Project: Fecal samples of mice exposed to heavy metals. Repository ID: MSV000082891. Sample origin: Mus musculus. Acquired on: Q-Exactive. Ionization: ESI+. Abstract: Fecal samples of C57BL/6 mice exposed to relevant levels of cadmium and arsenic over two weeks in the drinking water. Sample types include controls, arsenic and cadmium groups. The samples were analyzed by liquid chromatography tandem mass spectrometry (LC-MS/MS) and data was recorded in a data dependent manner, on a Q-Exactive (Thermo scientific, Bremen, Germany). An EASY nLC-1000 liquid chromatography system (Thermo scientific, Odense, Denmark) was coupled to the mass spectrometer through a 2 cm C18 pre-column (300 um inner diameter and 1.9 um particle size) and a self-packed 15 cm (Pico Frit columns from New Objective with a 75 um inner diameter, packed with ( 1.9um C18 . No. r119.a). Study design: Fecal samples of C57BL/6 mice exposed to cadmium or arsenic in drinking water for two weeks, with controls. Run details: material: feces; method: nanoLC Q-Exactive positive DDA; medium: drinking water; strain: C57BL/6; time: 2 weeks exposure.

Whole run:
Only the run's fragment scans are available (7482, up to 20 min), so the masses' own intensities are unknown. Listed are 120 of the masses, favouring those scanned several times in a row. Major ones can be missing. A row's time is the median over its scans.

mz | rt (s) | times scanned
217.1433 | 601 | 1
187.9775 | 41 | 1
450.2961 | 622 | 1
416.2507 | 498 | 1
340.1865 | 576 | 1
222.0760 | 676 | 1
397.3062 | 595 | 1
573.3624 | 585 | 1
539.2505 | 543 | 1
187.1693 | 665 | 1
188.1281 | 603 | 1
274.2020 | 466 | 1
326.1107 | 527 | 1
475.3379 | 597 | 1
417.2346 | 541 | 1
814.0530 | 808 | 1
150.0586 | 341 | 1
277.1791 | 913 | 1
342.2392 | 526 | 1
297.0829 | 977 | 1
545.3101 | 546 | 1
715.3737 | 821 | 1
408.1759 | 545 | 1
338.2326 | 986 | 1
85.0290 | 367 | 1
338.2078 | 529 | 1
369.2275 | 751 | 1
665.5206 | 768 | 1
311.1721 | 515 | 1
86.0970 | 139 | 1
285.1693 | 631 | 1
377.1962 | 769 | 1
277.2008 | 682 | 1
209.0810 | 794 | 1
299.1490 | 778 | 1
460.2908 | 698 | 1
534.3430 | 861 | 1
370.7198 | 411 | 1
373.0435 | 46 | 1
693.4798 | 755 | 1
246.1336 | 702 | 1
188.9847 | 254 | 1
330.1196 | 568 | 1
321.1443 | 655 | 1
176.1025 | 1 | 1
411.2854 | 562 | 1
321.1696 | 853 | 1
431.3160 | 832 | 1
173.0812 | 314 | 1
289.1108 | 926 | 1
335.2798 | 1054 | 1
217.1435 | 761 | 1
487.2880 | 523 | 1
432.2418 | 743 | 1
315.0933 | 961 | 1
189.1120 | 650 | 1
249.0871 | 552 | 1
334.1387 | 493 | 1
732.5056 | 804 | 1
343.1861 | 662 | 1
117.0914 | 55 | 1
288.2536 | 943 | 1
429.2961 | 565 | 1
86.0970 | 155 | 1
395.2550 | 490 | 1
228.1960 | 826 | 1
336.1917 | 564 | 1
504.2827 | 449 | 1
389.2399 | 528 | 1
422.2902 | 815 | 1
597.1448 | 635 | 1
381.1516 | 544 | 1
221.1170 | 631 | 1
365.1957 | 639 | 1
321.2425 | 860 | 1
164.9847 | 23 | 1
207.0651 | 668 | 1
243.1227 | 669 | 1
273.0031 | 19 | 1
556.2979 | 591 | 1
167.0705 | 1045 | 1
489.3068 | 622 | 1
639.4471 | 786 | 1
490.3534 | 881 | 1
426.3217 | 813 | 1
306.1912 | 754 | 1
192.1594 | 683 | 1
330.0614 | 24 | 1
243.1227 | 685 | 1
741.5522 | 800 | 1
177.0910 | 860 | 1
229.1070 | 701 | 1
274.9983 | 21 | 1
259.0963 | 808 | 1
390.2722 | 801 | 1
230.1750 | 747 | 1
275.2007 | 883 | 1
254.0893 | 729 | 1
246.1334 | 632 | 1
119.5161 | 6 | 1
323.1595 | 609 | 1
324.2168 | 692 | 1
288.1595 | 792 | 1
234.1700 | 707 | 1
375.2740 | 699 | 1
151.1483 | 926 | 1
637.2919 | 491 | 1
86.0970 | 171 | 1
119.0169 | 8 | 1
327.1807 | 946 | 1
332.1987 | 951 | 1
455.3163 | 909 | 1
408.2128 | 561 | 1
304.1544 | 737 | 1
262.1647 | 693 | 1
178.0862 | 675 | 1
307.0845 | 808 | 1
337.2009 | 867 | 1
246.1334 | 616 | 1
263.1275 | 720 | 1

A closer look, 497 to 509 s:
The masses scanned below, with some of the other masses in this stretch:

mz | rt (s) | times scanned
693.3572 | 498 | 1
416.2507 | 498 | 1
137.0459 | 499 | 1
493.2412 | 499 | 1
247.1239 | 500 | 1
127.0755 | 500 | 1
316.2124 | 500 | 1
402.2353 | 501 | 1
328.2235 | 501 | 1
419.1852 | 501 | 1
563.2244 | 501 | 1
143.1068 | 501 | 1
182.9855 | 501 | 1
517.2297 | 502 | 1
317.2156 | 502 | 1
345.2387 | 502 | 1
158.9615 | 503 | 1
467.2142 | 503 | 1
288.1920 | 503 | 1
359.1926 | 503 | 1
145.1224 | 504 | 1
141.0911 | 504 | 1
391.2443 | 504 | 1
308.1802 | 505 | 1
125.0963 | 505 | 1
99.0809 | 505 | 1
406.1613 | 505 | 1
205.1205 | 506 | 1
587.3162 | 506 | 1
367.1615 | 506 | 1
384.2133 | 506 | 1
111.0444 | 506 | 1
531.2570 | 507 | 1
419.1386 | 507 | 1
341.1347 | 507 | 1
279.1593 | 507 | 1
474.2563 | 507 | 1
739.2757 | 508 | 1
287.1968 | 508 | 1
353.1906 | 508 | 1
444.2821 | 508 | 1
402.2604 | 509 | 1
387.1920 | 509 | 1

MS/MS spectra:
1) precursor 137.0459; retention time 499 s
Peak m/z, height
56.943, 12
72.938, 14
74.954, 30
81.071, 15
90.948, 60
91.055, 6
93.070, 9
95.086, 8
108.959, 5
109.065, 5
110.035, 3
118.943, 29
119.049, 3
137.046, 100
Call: Ion formula probably C5H5N4O+. Much of the strong signal is not assigned to this ion.

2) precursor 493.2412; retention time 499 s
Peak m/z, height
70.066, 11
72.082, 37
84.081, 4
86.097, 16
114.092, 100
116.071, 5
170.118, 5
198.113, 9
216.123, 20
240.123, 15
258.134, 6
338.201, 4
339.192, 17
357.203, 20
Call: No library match. Formula: undetermined. Fragments with one fitting formula: 116.071 C5H10NO2+, 86.097 C5H12N+, 72.082 C4H10N+, 70.066 C4H8N+. Possible markers: 86.097 (leucine or isoleucine immonium).

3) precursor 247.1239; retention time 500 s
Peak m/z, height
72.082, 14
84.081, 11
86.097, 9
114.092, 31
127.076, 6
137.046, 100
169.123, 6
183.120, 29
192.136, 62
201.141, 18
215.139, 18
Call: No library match. Formula: undetermined. Fragments with one fitting formula: 169.123 C10H17O2+, 86.097 C5H12N+, 84.081 C5H10N+, 72.082 C4H10N+.

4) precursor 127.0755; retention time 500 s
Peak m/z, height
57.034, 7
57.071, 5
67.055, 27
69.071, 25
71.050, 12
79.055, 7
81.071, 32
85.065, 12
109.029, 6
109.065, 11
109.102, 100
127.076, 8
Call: C7H11O2+; most likely C7H10O2 as [M+H]+. No structure assigned.
Assigned peaks:
  127.076: C7H11O2+ (precursor)
  109.065: C7H9O+ loss of H2O
  85.065: C5H9O+ loss of C2H2O
  81.071: C6H9+ loss of CH2O2
  79.055: C6H7+ loss of CH4O2
  71.050: C4H7O+ loss of C3H4O
  69.071: C5H9+ loss of C2H2O2
  67.055: C5H7+ loss of C2H4O2
  57.071: C4H9+ loss of C3H2O2
  57.034: C3H5O+ loss of C4H6O

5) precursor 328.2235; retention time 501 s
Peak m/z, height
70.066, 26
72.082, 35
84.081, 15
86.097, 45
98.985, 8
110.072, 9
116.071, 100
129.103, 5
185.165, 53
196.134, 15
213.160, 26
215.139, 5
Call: C16H30N3O4+; most likely C16H29N3O4 as [M+H]+. No structure assigned. Class: Carboxylic acids and derivatives.
Candidates for C16H29N3O4 [M+H]+, with the chance of each:
  Ile-Val-Pro, CCC(C)C(N)C(=O)NC(C(=O)N1CCCC1C(=O)O)C(C)C, p=0.10
  Val-Ile-Pro, CCC(C)C(NC(=O)C(N)C(C)C)C(=O)N1CCCC1C(=O)O, p=0.08
  Leu-Val-Pro, CC(C)CC(N)C(=O)NC(C(=O)N1CCCC1C(=O)O)C(C)C, p=0.06
  Val-Leu-Pro, CC(C)CC(NC(=O)C(N)C(C)C)C(=O)N1CCCC1C(=O)O, p=0.04
  other, p=0.72
Assigned peaks:
  215.139: C10H19N2O3+
  213.160: C11H21N2O2+
  196.134: C11H18NO2+
  185.165: C10H21N2O+
  129.103: C6H13N2O+
  116.071: C5H10NO2+
  110.072: C5H8N3+
  86.097: C5H12N+
  84.081: C5H10N+
  72.082: C4H10N+
  70.066: C4H8N+

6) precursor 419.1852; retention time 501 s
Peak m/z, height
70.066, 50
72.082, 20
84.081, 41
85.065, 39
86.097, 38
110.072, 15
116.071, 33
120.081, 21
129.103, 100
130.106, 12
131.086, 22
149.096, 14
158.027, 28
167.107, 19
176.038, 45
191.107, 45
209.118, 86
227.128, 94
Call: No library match. Ranked ion formulas (unconfirmed): C18H31N2O7S+, score 0.55. Assuming C18H31N2O7S+: peaks explained: 227.128 C12H19O4+, 209.118 C12H17O3+, 191.107 C12H15O2+, 176.038 C6H10NO3S+, 167.107 C10H15O2+, 158.027 C6H8NO2S+, 149.096 C10H13O+, 131.086 C10H11+, 129.103 C6H13N2O+, 120.081 C8H10N+, 116.071 C5H10NO2+, 86.097 C5H12N+, 85.065 C5H9O+, 84.081 C5H10N+, 72.082 C4H10N+, 70.066 C4H8N+.

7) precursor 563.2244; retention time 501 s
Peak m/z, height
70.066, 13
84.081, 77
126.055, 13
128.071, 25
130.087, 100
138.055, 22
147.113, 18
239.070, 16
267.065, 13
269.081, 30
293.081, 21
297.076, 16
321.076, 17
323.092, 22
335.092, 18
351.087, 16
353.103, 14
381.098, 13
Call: C27H35N2O11+; most likely C27H34N2O11 as [M+H]+. No structure assigned.
Assigned peaks:
  353.103: C20H17O6+
  323.092: C19H15O5+
  297.076: C17H13O5+
  293.081: C18H13O4+
  269.081: C16H13O4+
  267.065: C16H11O4+
  239.070: C15H11O3+
  147.113: C6H15N2O2+
  138.055: C7H8NO2+
  130.087: C6H12NO2+
  128.071: C6H10NO2+
  126.055: C6H8NO2+
  84.081: C5H10N+
  70.066: C4H8N+

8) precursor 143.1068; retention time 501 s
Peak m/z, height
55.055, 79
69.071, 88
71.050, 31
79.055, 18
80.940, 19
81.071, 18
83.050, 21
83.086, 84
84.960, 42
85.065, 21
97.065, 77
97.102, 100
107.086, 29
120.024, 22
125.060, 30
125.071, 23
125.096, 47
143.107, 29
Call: C8H15O2+; most likely C8H14O2 as [M+H]+. No structure assigned.
Assigned peaks:
  143.107: C8H15O2+ (precursor)
  125.096: C8H13O+ loss of H2O
  107.086: C8H11+ loss of 2 H2O
  97.102: C7H13+ loss of CH2O2
  97.065: C6H9O+ loss of C2H6O
  85.065: C5H9O+ loss of C3H6O
  83.086: C6H11+ loss of C2H4O2
  83.050: C5H7O+ loss of C3H8O
  81.071: C6H9+ loss of C2H6O2
  79.055: C6H7+
  71.050: C4H7O+ loss of C4H8O
  69.071: C5H9+ loss of C3H6O2
  55.055: C4H7+ loss of C4H8O2

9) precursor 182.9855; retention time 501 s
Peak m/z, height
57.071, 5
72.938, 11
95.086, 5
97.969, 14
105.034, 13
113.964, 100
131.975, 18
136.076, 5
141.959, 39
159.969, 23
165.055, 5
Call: Reads as inorganic or metal-containing ion.

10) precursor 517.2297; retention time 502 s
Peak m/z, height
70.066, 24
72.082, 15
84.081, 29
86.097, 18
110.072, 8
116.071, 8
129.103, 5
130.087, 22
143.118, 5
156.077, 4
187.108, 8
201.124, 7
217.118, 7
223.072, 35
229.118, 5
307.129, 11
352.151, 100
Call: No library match. Formula: undetermined. Fragments with one fitting formula: 116.071 C5H10NO2+, 86.097 C5H12N+, 84.081 C5H10N+, 72.082 C4H10N+, 70.066 C4H8N+. Possible markers: 86.097 (leucine or isoleucine immonium), 84.081 (lysine or pipecolate immonium), 70.066 (proline immonium).

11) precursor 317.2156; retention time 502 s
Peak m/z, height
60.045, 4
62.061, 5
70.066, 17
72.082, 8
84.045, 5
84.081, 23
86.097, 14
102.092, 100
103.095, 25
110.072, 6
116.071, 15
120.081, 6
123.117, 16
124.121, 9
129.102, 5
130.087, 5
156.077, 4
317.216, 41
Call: C16H30NO5+; most likely C16H29NO5 as [M+H]+. No structure assigned. What was isolated is the M+1 isotope of that ion.

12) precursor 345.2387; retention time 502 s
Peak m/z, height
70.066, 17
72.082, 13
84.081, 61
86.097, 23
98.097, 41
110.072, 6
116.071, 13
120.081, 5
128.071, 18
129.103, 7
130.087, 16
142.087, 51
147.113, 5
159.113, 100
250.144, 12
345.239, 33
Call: C17H33N2O5+; most likely C17H32N2O5 as [M+H]+. No structure assigned. This scan alone may not settle the call.
Assigned peaks:
  345.239: C17H33N2O5+ (precursor)
  250.144: C14H20NO3+
  159.113: C7H15N2O2+
  147.113: C6H15N2O2+
  142.087: C7H12NO2+
  130.087: C6H12NO2+
  129.103: C6H13N2O+
  128.071: C6H10NO2+
  120.081: C8H10N+
  116.071: C5H10NO2+
  98.097: C6H12N+
  86.097: C5H12N+
  84.081: C5H10N+
  72.082: C4H10N+
  70.066: C4H8N+

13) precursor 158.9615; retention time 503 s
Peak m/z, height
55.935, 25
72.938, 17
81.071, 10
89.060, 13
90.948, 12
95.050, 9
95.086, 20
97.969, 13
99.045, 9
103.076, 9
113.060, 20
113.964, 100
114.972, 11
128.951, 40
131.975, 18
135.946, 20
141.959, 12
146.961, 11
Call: Reads as salt cluster ion.

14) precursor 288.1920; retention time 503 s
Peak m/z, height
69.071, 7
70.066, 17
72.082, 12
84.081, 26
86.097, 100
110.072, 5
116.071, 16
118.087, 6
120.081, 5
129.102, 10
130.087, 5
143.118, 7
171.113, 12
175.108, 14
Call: [M+H]+ of C13H25N3O4; a weak lead is Ile-Gly-Val, CCC(C)C(N)C(=O)NCC(=O)NC(C(=O)O)C(C)C or something close to it. Class: Polypeptides.
Assigned peaks:
  175.108: C7H15N2O3+
  171.113: C8H15N2O2+
  143.118: C7H15N2O+
  130.087: C6H12NO2+
  129.102: C6H13N2O+
  120.081: C8H10N+
  118.087: C5H12NO2+
  116.071: C5H10NO2+
  110.072: C5H8N3+
  86.097: C5H12N+
  84.081: C5H10N+
  72.082: C4H10N+
  70.066: C4H8N+
  69.071: C5H9+

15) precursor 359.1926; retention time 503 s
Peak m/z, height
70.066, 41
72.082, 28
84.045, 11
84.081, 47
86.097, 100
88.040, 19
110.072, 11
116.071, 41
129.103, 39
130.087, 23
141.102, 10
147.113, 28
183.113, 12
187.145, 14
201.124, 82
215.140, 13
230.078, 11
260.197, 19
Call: Ion formula probably C15H27N4O6+.
Candidates for C15H26N4O6 [M+H]+, with the chance of each:
  Asp-Lys-Pro, NCCCCC(NC(=O)C(N)CC(=O)O)C(=O)N1CCCC1C(=O)O, p=0.14
  prolylaspartyllysine, NCCCCC(NC(=O)C(CC(=O)O)NC(=O)C1CCCN1)C(=O)O, p=0.09
  other, p=0.77
Assigned peaks:
  260.197: C12H26N3O3+ loss of C3HNO3
  230.078: C8H12N3O5+
  215.140: C10H19N2O3+
  201.124: C9H17N2O3+
  187.145: C9H19N2O2+
  183.113: C9H15N2O2+
  147.113: C6H15N2O2+
  141.102: C7H13N2O+
  130.087: C6H12NO2+
  129.103: C6H13N2O+
  116.071: C5H10NO2+
  110.072: C5H8N3+
  88.040: C3H6NO2+
  86.097: C5H12N+
  84.081: C5H10N+
  84.045: C4H6NO+
  72.082: C4H10N+
  70.066: C4H8N+

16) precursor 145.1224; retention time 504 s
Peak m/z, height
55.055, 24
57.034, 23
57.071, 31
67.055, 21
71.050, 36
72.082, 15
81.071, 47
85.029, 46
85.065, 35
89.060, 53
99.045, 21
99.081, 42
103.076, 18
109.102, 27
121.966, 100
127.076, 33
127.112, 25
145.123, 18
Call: C8H17O2+; most likely C8H16O2 as [M+H]+. No structure assigned.
Candidates for C8H16O2 [M+H]+, with the chance of each:
  octanoate, CCCCCCCC(=O)O, p=0.25
  5-Methylheptanoic acid, CCC(C)CCCC(=O)O, p=0.05
  other, p=0.70
Assigned peaks:
  145.123: C8H17O2+ (precursor)
  127.112: C8H15O+ loss of H2O
  109.102: C8H13+ loss of 2 H2O
  103.076: C5H11O2+ loss of C3H6
  99.081: C6H11O+ loss of C2H6O
  85.065: C5H9O+ loss of C3H8O
  81.071: C6H9+
  71.050: C4H7O+ loss of C4H10O
  67.055: C5H7+
  57.071: C4H9+ loss of C4H8O2
  57.034: C3H5O+ loss of C5H12O
  55.055: C4H7+ loss of C4H10O2

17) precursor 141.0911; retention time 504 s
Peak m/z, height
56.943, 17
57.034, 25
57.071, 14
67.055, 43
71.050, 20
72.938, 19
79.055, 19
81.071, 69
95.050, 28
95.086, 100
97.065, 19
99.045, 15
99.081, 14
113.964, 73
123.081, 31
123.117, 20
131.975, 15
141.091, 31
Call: C8H13O2+; most likely C8H12O2 as [M+H]+. No structure assigned.
Assigned peaks:
  141.091: C8H13O2+ (precursor)
  123.081: C8H11O+ loss of H2O
  99.081: C6H11O+ loss of C2H2O
  99.045: C5H7O2+ loss of C3H6
  97.065: C6H9O+ loss of C2H4O
  95.086: C7H11+ loss of CH2O2
  95.050: C6H7O+ loss of C2H6O
  81.071: C6H9+ loss of C2H4O2
  79.055: C6H7+ loss of C2H6O2
  71.050: C4H7O+ loss of C4H6O
  67.055: C5H7+ loss of C3H6O2
  57.071: C4H9+ loss of C4H4O2
  57.034: C3H5O+ loss of C5H8O

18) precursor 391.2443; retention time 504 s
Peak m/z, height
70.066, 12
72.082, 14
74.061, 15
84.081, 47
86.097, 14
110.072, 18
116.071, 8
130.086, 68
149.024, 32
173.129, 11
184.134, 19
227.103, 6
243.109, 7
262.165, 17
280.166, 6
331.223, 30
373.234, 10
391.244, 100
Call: C18H35N2O7+; most likely C18H34N2O7 as [M+H]+. No structure assigned. Class: Carboxylic acids and derivatives. This scan alone may not settle the call.
Assigned peaks:
  391.244: C18H35N2O7+ (precursor)
  373.234: C18H33N2O6+ loss of H2O
  331.223: C16H31N2O5+ loss of C2H4O2
  262.165: C12H24NO5+
  184.134: C10H18NO2+
  173.129: C8H17N2O2+
  149.024: C8H5O3+
  130.086: C6H12NO2+
  116.071: C5H10NO2+
  86.097: C5H12N+
  84.081: C5H10N+
  74.061: C3H8NO+
  72.082: C4H10N+
  70.066: C4H8N+

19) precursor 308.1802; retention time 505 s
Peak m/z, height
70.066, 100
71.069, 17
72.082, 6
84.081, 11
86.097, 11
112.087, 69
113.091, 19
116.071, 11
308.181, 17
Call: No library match. Formula: undetermined. Fragments with one fitting formula: 116.071 C5H10NO2+, 86.097 C5H12N+, 84.081 C5H10N+, 72.082 C4H10N+, 70.066 C4H8N+. Possible markers: 70.066 (proline immonium).

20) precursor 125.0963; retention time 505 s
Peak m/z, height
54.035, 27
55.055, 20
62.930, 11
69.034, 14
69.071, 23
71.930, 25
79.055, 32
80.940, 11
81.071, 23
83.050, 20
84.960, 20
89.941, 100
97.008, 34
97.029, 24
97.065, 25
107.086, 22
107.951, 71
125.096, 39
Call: Ion formula probably C8H13O+. Much of the strong signal is not assigned to this ion.

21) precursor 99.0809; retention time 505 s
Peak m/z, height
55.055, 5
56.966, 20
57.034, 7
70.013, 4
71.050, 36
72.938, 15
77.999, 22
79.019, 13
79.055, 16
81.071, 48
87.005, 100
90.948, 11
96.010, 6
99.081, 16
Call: Composition C6H11O+; not identified further. Much of the strong signal is not assigned to this ion.

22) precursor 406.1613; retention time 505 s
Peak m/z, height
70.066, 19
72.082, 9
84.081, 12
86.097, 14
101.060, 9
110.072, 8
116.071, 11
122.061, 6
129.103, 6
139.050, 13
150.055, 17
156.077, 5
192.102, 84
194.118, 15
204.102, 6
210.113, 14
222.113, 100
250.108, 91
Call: Ion C19H24N3O7+; neutral C19H23N3O7, RDBE 10; structure open.
Assigned peaks:
  250.108: C13H16NO4+
  222.113: C12H16NO3+
  210.113: C11H16NO3+
  204.102: C12H14NO2+
  194.118: C11H16NO2+
  192.102: C11H14NO2+
  156.077: C6H10N3O2+
  150.055: C8H8NO2+
  139.050: C6H7N2O2+
  129.103: C6H13N2O+
  122.061: C7H8NO+
  116.071: C5H10NO2+
  110.072: C5H8N3+
  101.060: C5H9O2+
  86.097: C5H12N+
  84.081: C5H10N+
  72.082: C4H10N+
  70.066: C4H8N+

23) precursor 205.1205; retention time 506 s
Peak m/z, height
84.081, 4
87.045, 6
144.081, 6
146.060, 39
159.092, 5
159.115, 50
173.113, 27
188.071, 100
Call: Ion formula probably C9H13N6+. Possibly formed in the source. Much of the strong signal is not assigned to this ion.

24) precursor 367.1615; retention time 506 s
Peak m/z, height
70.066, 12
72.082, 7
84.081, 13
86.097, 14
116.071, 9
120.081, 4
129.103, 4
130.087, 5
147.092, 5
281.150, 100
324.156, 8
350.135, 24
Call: Ion formula probably C16H23N4O6+.
Assigned peaks:
  350.135: C16H20N3O6+ loss of NH3
  324.156: C15H22N3O5+ loss of HNCO
  281.150: C14H21N2O4+ loss of C2H2N2O2
  147.092: C9H11N2+
  130.087: C6H12NO2+
  129.103: C6H13N2O+
  120.081: C8H10N+
  116.071: C5H10NO2+
  86.097: C5H12N+
  84.081: C5H10N+
  72.082: C4H10N+
  70.066: C4H8N+

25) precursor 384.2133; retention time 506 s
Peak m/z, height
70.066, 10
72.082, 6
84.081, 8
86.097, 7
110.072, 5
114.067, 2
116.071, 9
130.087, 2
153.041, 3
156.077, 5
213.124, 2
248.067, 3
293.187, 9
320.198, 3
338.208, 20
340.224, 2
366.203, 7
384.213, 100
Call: C18H30N3O6+; most likely C18H29N3O6 as [M+H]+. No structure assigned.
Candidates for C18H29N3O6 [M+H]+, with the chance of each:
  CCCNC(=O)C1OC1C(=O)NC(C(=O)N1CCCC1C(=O)O)C(C)CC, p=0.19
  other, p=0.81
Assigned peaks:
  384.213: C18H30N3O6+ (precursor)
  366.203: C18H28N3O5+ loss of H2O
  340.224: C17H30N3O4+ loss of CO2
  338.208: C17H28N3O4+ loss of CH2O2
  320.198: C17H26N3O3+ loss of CH2O2 + H2O
  293.187: C16H25N2O3+ loss of C2H5NO3
  213.124: C10H17N2O3+
  156.077: C6H10N3O2+
  130.087: C6H12NO2+
  116.071: C5H10NO2+
  114.067: C4H8N3O+
  110.072: C5H8N3+
  86.097: C5H12N+
  84.081: C5H10N+
  72.082: C4H10N+
  70.066: C4H8N+

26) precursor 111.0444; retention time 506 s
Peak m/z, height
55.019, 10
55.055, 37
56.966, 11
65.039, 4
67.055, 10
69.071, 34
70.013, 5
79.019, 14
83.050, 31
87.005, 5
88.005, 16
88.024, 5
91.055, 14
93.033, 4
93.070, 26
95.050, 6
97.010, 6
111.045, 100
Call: Ion formula probably C6H7O2+. Possibly formed in the source.

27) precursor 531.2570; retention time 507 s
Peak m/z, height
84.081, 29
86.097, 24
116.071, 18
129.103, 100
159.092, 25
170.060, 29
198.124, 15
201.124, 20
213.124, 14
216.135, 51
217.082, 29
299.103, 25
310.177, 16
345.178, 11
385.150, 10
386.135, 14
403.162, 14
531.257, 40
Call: Ion formula probably C25H35N6O7+.
Candidates for C25H34N6O7 [M+H]+, with the chance of each:
  NCCCCC1NC(=O)C(CO)NC(=O)C(CCC(=O)O)NC(=O)C(Cc2c[nH]c3ccccc23)NC1=O (in silico), p=0.13
  other, p=0.87
Assigned peaks:
  531.257: C25H35N6O7+ (precursor)
  403.162: C19H23N4O6+
  386.135: C19H20N3O6+
  345.178: C14H25N4O6+
  310.177: C15H24N3O4+
  299.103: C16H15N2O4+
  217.082: C8H13N2O5+
  216.135: C9H18N3O3+
  213.124: C10H17N2O3+
  201.124: C9H17N2O3+
  198.124: C9H16N3O2+
  170.060: C11H8NO+
  159.092: C10H11N2+
  129.103: C6H13N2O+
  116.071: C5H10NO2+
  86.097: C5H12N+
  84.081: C5H10N+

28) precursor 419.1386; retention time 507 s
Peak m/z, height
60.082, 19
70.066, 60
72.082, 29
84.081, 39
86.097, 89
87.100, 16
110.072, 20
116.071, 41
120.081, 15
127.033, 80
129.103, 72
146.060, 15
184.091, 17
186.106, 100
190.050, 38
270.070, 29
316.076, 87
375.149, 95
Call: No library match. Ranked ion formulas (unconfirmed): C19H23N4O5S+, score 0.23. Losses from the precursor: CO2 to 375.149. Fragments with one fitting formula: 120.081 C8H10N+, 116.071 C5H10NO2+, 86.097 C5H12N+, 84.081 C5H10N+, 72.082 C4H10N+, 70.066 C4H8N+, 60.082 C3H10N+. Possible markers: 120.081 (phenylalanine immonium), 86.097 (leucine or isoleucine immonium), 84.081 (lysine or pipecolate immonium).

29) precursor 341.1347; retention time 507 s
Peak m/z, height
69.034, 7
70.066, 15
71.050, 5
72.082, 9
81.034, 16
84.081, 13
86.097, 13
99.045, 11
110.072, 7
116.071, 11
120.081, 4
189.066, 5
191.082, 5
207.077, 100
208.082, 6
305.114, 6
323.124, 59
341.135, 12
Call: Ion formula probably C15H21N2O7+.
Candidates for C15H20N2O7 [M+H]+, with the chance of each:
  Cc1cc2[nH]c(=O)c(=O)n(CC(O)C(O)C(O)CO)c2cc1CO (in silico), p=0.12
  other, p=0.88
Assigned peaks:
  341.135: C15H21N2O7+ (precursor)
  323.124: C15H19N2O6+ loss of H2O
  305.114: C15H17N2O5+ loss of 2 H2O
  207.077: C10H11N2O3+
  191.082: C10H11N2O2+
  189.066: C10H9N2O2+
  120.081: C8H10N+
  116.071: C5H10NO2+
  99.045: C5H7O2+
  86.097: C5H12N+
  84.081: C5H10N+
  81.034: C5H5O+
  72.082: C4H10N+
  71.050: C4H7O+
  70.066: C4H8N+
  69.034: C4H5O+

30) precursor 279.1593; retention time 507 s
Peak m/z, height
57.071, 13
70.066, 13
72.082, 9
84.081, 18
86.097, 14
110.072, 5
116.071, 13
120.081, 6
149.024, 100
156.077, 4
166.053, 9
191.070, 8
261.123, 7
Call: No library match. Formula: undetermined. Fragments with one fitting formula: 120.081 C8H10N+, 116.071 C5H10NO2+, 86.097 C5H12N+, 84.081 C5H10N+, 72.082 C4H10N+, 70.066 C4H8N+, 57.071 C4H9+. Possible markers: 84.081 (lysine or pipecolate immonium).

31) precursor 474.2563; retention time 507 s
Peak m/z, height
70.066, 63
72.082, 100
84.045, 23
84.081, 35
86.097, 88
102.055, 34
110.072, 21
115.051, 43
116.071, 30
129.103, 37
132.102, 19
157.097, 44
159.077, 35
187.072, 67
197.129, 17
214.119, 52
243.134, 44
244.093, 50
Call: Ion formula probably C20H36N5O8+.
Assigned peaks:
  244.093: C9H14N3O5+
  243.134: C11H19N2O4+
  214.119: C9H16N3O3+
  197.129: C10H17N2O2+
  187.072: C7H11N2O4+
  159.077: C6H11N2O3+
  157.097: C7H13N2O2+
  132.102: C6H14NO2+
  129.103: C6H13N2O+
  116.071: C5H10NO2+
  115.051: C4H7N2O2+
  110.072: C5H8N3+
  102.055: C4H8NO2+
  86.097: C5H12N+
  84.081: C5H10N+
  84.045: C4H6NO+
  72.082: C4H10N+
  70.066: C4H8N+

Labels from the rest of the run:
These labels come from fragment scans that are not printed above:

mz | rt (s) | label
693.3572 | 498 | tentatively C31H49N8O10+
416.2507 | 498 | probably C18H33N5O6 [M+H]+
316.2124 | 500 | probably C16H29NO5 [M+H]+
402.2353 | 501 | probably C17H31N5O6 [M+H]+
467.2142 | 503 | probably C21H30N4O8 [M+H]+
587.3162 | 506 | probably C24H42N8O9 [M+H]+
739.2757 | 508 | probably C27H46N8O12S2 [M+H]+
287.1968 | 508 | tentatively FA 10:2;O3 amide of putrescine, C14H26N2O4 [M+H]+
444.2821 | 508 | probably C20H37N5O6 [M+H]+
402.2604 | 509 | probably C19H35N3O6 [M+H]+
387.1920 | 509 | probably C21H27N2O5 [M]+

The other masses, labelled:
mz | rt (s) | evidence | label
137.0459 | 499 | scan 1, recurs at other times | tentatively C5H5N4O+ (the spectrum may be mixed) (perhaps background, or a peak's tail)
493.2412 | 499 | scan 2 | unknown
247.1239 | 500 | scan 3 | unknown
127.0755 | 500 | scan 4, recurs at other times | probably C7H10O2 [M+H]+ (perhaps background, or a peak's tail)
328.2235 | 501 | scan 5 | probably C16H29N3O4 [M+H]+
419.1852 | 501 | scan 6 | unknown
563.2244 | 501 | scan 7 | probably C27H34N2O11 [M+H]+
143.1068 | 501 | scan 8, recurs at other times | probably C8H14O2 [M+H]+ (perhaps background, or a peak's tail)
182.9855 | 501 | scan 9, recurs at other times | probably an inorganic or metal-containing ion (perhaps background, or a peak's tail)
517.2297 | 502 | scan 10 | unknown
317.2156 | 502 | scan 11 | perhaps an isotope peak of C16H30NO5+
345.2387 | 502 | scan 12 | probably C17H32N2O5 [M+H]+
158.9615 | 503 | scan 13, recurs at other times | probably a salt cluster ion (perhaps background, or a peak's tail)
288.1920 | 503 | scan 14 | tentatively Ile-Gly-Val or an isomer, C13H25N3O4 [M+H]+
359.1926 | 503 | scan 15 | tentatively C15H27N4O6+
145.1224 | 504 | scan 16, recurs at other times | probably C8H16O2 [M+H]+ (perhaps background, or a peak's tail)
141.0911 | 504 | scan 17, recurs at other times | probably C8H12O2 [M+H]+ (perhaps background, or a peak's tail)
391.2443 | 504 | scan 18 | probably C18H34N2O7 [M+H]+
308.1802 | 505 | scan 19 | unknown
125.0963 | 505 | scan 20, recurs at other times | tentatively C8H13O+ (the spectrum may be mixed) (perhaps background, or a peak's tail)
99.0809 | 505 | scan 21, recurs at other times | probably C6H11O+ (the spectrum may be mixed) (perhaps background, or a peak's tail)
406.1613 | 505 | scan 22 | C19H24N3O7+
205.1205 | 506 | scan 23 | tentatively C9H13N6+ (the spectrum may be mixed)
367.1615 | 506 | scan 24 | tentatively C16H23N4O6+
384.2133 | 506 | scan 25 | probably C18H29N3O6 [M+H]+
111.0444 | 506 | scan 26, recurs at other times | tentatively C6H7O2+ (perhaps background, or a peak's tail)
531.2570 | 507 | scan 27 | tentatively C25H35N6O7+
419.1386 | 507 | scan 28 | unknown
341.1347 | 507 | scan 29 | tentatively C15H21N2O7+
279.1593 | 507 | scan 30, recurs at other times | unknown (perhaps background, or a peak's tail)
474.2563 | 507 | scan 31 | tentatively C20H36N5O8+
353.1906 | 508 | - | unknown